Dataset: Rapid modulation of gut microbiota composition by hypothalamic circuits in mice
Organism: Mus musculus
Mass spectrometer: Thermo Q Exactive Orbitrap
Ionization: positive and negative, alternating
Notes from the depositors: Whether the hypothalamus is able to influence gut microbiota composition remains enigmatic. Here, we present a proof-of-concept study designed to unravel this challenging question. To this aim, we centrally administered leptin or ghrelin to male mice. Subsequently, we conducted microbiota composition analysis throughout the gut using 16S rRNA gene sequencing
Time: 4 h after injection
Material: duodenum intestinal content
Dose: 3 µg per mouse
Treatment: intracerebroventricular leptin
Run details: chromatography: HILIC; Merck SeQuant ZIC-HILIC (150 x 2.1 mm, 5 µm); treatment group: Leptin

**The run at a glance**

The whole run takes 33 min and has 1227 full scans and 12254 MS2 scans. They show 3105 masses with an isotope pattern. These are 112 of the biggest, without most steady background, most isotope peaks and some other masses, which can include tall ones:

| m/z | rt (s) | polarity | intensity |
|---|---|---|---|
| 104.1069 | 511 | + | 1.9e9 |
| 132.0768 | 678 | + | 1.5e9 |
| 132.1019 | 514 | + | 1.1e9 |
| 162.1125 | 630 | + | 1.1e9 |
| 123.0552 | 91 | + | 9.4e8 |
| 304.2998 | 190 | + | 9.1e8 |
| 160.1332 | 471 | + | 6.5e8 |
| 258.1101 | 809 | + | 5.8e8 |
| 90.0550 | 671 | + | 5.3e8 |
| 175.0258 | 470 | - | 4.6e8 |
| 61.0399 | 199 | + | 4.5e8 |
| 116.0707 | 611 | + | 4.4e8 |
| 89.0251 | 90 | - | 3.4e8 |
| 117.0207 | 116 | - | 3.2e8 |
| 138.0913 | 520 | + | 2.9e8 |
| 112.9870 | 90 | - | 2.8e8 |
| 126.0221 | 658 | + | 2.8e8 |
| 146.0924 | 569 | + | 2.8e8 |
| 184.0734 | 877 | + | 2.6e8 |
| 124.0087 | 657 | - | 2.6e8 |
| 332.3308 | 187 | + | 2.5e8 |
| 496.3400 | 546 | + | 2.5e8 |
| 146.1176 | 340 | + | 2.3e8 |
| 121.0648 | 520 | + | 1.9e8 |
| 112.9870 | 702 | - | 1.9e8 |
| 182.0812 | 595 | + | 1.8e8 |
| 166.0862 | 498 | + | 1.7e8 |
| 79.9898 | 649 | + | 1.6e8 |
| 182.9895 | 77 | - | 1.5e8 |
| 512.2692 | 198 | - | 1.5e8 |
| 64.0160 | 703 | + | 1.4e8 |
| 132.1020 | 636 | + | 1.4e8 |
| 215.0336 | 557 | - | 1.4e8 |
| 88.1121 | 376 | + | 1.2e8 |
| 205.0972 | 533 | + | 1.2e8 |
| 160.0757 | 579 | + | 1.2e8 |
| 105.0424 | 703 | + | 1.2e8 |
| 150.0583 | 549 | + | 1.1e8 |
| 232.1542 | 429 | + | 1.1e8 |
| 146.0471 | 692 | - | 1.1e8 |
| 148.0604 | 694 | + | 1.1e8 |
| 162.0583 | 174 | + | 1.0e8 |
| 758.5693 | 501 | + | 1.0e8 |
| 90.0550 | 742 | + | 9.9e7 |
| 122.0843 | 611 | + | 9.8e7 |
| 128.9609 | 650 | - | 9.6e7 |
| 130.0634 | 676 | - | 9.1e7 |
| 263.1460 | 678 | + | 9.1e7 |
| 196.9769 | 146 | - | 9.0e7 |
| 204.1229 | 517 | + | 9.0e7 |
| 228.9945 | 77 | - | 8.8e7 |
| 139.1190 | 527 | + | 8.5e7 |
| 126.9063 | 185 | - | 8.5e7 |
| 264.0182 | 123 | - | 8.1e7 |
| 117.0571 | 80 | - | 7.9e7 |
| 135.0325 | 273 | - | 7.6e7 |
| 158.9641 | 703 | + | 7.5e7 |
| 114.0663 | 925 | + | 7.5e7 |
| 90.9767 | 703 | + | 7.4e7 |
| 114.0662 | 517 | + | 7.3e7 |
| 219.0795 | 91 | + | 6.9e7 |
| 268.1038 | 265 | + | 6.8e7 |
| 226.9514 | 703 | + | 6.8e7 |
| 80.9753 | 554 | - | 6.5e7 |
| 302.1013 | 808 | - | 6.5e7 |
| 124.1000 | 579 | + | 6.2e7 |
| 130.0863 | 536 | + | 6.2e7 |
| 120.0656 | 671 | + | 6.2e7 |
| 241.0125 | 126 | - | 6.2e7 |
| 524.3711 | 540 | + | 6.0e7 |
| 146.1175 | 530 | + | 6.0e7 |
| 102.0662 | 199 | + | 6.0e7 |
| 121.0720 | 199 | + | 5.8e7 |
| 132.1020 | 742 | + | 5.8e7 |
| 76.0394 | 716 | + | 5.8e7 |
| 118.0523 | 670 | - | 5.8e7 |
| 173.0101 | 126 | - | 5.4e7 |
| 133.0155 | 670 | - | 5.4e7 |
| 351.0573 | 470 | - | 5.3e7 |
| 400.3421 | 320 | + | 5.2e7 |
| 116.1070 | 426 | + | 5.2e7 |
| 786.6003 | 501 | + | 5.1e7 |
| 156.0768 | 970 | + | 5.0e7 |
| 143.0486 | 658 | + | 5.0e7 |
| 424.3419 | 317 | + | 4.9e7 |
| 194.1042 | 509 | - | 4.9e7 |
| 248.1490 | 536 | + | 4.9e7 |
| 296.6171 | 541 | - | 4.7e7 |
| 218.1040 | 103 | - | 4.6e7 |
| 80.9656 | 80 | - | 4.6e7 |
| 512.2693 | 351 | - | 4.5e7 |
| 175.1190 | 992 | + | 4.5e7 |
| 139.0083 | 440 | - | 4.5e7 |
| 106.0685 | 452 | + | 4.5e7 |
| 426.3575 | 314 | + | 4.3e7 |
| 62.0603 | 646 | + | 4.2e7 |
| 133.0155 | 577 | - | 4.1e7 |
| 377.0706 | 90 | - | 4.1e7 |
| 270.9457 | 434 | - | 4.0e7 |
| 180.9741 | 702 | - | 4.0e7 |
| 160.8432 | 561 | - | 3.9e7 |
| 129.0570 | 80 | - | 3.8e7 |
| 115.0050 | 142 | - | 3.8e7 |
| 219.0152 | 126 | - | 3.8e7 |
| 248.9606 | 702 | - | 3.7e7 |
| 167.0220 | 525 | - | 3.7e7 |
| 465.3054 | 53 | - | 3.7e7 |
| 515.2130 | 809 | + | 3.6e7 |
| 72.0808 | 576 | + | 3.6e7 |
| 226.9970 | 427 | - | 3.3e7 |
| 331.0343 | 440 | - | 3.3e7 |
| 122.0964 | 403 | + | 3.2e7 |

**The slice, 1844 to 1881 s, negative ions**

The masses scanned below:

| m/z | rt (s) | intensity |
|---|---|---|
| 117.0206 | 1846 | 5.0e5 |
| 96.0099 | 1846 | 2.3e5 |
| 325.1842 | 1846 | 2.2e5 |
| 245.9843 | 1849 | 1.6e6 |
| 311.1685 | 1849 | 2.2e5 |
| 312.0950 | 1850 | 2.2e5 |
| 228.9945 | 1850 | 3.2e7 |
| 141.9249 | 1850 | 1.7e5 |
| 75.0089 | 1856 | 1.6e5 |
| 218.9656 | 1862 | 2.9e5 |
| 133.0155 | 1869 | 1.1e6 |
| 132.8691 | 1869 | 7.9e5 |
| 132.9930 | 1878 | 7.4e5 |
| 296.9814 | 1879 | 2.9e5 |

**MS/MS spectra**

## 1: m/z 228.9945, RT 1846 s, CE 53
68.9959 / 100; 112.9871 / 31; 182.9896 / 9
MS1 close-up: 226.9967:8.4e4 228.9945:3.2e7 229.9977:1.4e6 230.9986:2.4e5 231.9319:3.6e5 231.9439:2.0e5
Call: Best ion formula, uncertain: C4H3F6O4-. Estimated probability 0.84.
Peak assignments:
68.9959 CF3- loss of C3H3F3O4
182.9896 C3HF6O2- loss of CH2O2

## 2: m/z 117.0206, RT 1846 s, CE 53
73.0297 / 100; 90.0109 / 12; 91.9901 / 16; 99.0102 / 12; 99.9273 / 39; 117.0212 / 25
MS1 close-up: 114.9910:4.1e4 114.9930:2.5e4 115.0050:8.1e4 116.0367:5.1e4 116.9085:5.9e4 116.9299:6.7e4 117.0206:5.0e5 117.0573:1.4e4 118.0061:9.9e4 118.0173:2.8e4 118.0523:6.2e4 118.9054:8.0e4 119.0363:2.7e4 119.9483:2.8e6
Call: Neutral losses: H2O to 99.0102, HCN to 90.0109, CO2 to 73.0297. Small ions: 73.0297 C3H5O2-. No formula scored well. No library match.

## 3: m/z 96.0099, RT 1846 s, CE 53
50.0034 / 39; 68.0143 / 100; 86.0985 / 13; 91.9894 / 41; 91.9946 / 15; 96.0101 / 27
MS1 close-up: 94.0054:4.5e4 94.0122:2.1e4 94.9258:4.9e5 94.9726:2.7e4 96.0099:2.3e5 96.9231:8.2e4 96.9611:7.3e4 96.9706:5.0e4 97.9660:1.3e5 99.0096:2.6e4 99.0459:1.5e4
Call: Neutral losses: CO to 68.0143, CH2O2 to 50.0034. Small ions: 68.0143 C3H2NO-. No formula scored well. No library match.

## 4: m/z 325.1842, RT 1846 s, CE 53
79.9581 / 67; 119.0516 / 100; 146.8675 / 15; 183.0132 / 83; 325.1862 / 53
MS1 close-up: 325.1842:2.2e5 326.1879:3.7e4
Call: Ion C18H29O3S-, likely [M-H]- of C18H30O3S; structure open. Estimated probability 0.77. Likely class: Benzene and substituted derivatives.
Peak assignments:
183.0132 C8H7O3S- loss of C10H22
325.1862 C18H29O3S- (precursor)
Structure candidates for C18H30O3S [M-H]-, most likely first:
4-dodecan-3-ylbenzenesulfonic acid, CCCCCCCCCC(CC)c1ccc(S(=O)(=O)O)cc1: 0.07
4-dodecan-5-ylbenzenesulfonic acid, CCCCCCCC(CCCC)c1ccc(S(=O)(=O)O)cc1: 0.04
4-dodecan-2-ylbenzenesulfonic acid, CCCCCCCCCCC(C)c1ccc(S(=O)(=O)O)cc1: 0.04
4-dodecan-4-ylbenzenesulfonic acid, CCCCCCCCC(CCC)c1ccc(S(=O)(=O)O)cc1: 0.04
4-dodecan-6-ylbenzenesulfonic acid, CCCCCCC(CCCCC)c1ccc(S(=O)(=O)O)cc1: 0.04
other: 0.77

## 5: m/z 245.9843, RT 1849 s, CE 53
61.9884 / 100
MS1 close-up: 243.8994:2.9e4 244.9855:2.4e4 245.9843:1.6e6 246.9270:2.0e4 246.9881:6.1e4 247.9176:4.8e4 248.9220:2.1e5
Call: Candidate ion formulas, none certain: C4H9NO7PS- 0.31. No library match.

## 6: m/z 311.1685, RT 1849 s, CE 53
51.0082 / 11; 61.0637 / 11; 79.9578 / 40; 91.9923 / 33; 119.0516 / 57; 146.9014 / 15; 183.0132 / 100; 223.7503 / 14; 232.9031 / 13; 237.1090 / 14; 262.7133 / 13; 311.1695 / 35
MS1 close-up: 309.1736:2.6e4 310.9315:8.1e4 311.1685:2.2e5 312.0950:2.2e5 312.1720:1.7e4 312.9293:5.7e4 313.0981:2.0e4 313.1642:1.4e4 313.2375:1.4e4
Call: Ion formula C17H27O3S-; adduct and structure open. This scan alone may not settle the call.

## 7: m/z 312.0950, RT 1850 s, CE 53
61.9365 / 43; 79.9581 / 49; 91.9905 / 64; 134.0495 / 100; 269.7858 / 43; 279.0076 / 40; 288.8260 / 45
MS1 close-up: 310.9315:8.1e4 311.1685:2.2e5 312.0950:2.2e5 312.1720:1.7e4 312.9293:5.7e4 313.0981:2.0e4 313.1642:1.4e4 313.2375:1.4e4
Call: Ion formula C11H14N5O6-; adduct and structure open. This scan alone may not settle the call. Some main peaks are unassigned, so the spectrum may be mixed.

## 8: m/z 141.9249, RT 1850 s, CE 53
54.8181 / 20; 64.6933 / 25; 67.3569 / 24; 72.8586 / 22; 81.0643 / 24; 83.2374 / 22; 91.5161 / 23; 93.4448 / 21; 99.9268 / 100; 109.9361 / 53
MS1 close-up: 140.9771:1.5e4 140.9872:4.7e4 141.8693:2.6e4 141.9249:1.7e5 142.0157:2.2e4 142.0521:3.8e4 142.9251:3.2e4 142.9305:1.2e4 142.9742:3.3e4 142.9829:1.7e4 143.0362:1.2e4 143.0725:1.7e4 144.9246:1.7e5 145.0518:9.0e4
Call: Reads as inorganic or metal-containing ion. This scan alone may not settle the call. Estimated probability 0.78.

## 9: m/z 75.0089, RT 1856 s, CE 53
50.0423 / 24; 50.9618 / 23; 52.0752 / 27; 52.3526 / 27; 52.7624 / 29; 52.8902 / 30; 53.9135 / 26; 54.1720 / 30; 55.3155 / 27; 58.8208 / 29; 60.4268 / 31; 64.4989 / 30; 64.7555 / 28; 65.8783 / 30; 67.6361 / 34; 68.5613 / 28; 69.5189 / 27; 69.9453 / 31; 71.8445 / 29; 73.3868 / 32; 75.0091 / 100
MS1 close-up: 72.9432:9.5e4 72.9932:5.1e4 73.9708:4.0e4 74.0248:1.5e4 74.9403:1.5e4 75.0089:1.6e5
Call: Reads as inorganic or metal-containing ion. Estimated probability 0.65.

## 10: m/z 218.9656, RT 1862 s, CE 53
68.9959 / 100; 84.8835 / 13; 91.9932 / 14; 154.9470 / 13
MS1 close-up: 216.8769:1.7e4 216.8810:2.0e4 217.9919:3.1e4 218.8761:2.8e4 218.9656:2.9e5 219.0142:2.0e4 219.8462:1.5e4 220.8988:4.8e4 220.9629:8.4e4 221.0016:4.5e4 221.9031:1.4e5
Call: [M+Cl]- of C3H2F6O2, probably 1,1,1,3,3,3-hexafluoropropane-2,2-diol, OC(O)(C(F)(F)F)C(F)(F)F. This scan alone may not settle the call. Estimated probability 0.76.
Peak assignments:
68.9959 CF3- loss of C2H2ClF3O2
Structure candidates for C3H2F6O2 [M+Cl]-, most likely first:
1,1,1,3,3,3-hexafluoropropane-2,2-diol, OC(O)(C(F)(F)F)C(F)(F)F: 0.76
other: 0.24

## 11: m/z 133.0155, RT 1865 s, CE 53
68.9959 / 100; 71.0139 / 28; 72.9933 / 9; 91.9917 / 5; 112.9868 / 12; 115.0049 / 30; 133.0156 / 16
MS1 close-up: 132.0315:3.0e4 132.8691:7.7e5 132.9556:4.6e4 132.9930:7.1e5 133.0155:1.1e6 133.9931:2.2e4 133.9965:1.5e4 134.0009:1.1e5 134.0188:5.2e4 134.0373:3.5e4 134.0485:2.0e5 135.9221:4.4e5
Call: Best ion formula, uncertain: C5HN4O-. This scan alone may not settle the call. The spectrum may be mixed.

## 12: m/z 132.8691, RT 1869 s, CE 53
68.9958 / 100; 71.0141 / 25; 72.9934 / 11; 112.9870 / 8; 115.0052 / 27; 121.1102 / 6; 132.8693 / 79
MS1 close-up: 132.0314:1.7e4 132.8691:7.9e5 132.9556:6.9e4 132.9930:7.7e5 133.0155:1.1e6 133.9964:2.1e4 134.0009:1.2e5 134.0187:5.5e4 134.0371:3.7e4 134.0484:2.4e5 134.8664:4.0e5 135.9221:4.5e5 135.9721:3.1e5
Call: No formula scored well. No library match. The spectrum may be mixed.

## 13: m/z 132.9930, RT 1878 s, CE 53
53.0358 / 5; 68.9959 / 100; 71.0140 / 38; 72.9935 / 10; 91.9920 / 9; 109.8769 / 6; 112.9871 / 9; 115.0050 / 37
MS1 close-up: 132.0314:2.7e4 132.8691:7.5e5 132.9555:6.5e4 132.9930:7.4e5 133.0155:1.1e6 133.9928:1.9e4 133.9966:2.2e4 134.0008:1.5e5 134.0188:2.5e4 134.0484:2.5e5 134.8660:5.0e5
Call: Small ions: 71.0140 C3H3O2-. No formula scored well. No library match. The spectrum may be mixed.

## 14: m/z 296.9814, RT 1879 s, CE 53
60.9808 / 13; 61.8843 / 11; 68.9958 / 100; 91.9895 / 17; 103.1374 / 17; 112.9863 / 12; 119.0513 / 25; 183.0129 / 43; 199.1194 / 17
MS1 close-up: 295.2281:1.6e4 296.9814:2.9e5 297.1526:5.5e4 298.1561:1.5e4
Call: Ion formula C5H4F6NaO6-; adduct and structure open. This ion alone may not settle the call.

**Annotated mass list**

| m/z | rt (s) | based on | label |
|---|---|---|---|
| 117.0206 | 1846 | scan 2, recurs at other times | unknown (perhaps background, or a peak's tail) |
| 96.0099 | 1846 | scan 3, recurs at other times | unknown (perhaps background, or a peak's tail) |
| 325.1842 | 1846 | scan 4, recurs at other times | probably C18H30O3S [M-H]- (perhaps background, or a peak's tail) |
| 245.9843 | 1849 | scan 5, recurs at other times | unknown (perhaps background, or a peak's tail) |
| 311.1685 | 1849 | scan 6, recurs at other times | probably C17H27O3S- (perhaps background, or a peak's tail) |
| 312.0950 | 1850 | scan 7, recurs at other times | probably C11H14N5O6- (the spectrum may be mixed) (perhaps background, or a peak's tail) |
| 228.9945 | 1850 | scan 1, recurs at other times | tentatively C4H3F6O4- (perhaps background, or a peak's tail) |
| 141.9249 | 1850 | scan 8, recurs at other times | probably an inorganic or metal-containing ion (perhaps background, or a peak's tail) |
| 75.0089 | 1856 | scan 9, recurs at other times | probably an inorganic or metal-containing ion (perhaps background, or a peak's tail) |
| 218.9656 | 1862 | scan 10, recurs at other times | likely 1,1,1,3,3,3-hexafluoropropane-2,2-diol, C3H2F6O2 [M+Cl]-, usually a lab contaminant (perhaps background, or a peak's tail) |
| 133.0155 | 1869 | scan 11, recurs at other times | tentatively C5HN4O- (the spectrum may be mixed) (perhaps background, or a peak's tail) |
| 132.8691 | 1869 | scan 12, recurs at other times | unknown (perhaps background, or a peak's tail) |
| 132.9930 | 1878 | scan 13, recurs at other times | unknown (perhaps background, or a peak's tail) |
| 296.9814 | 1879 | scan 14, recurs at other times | probably C5H4F6NaO6- (perhaps background, or a peak's tail) |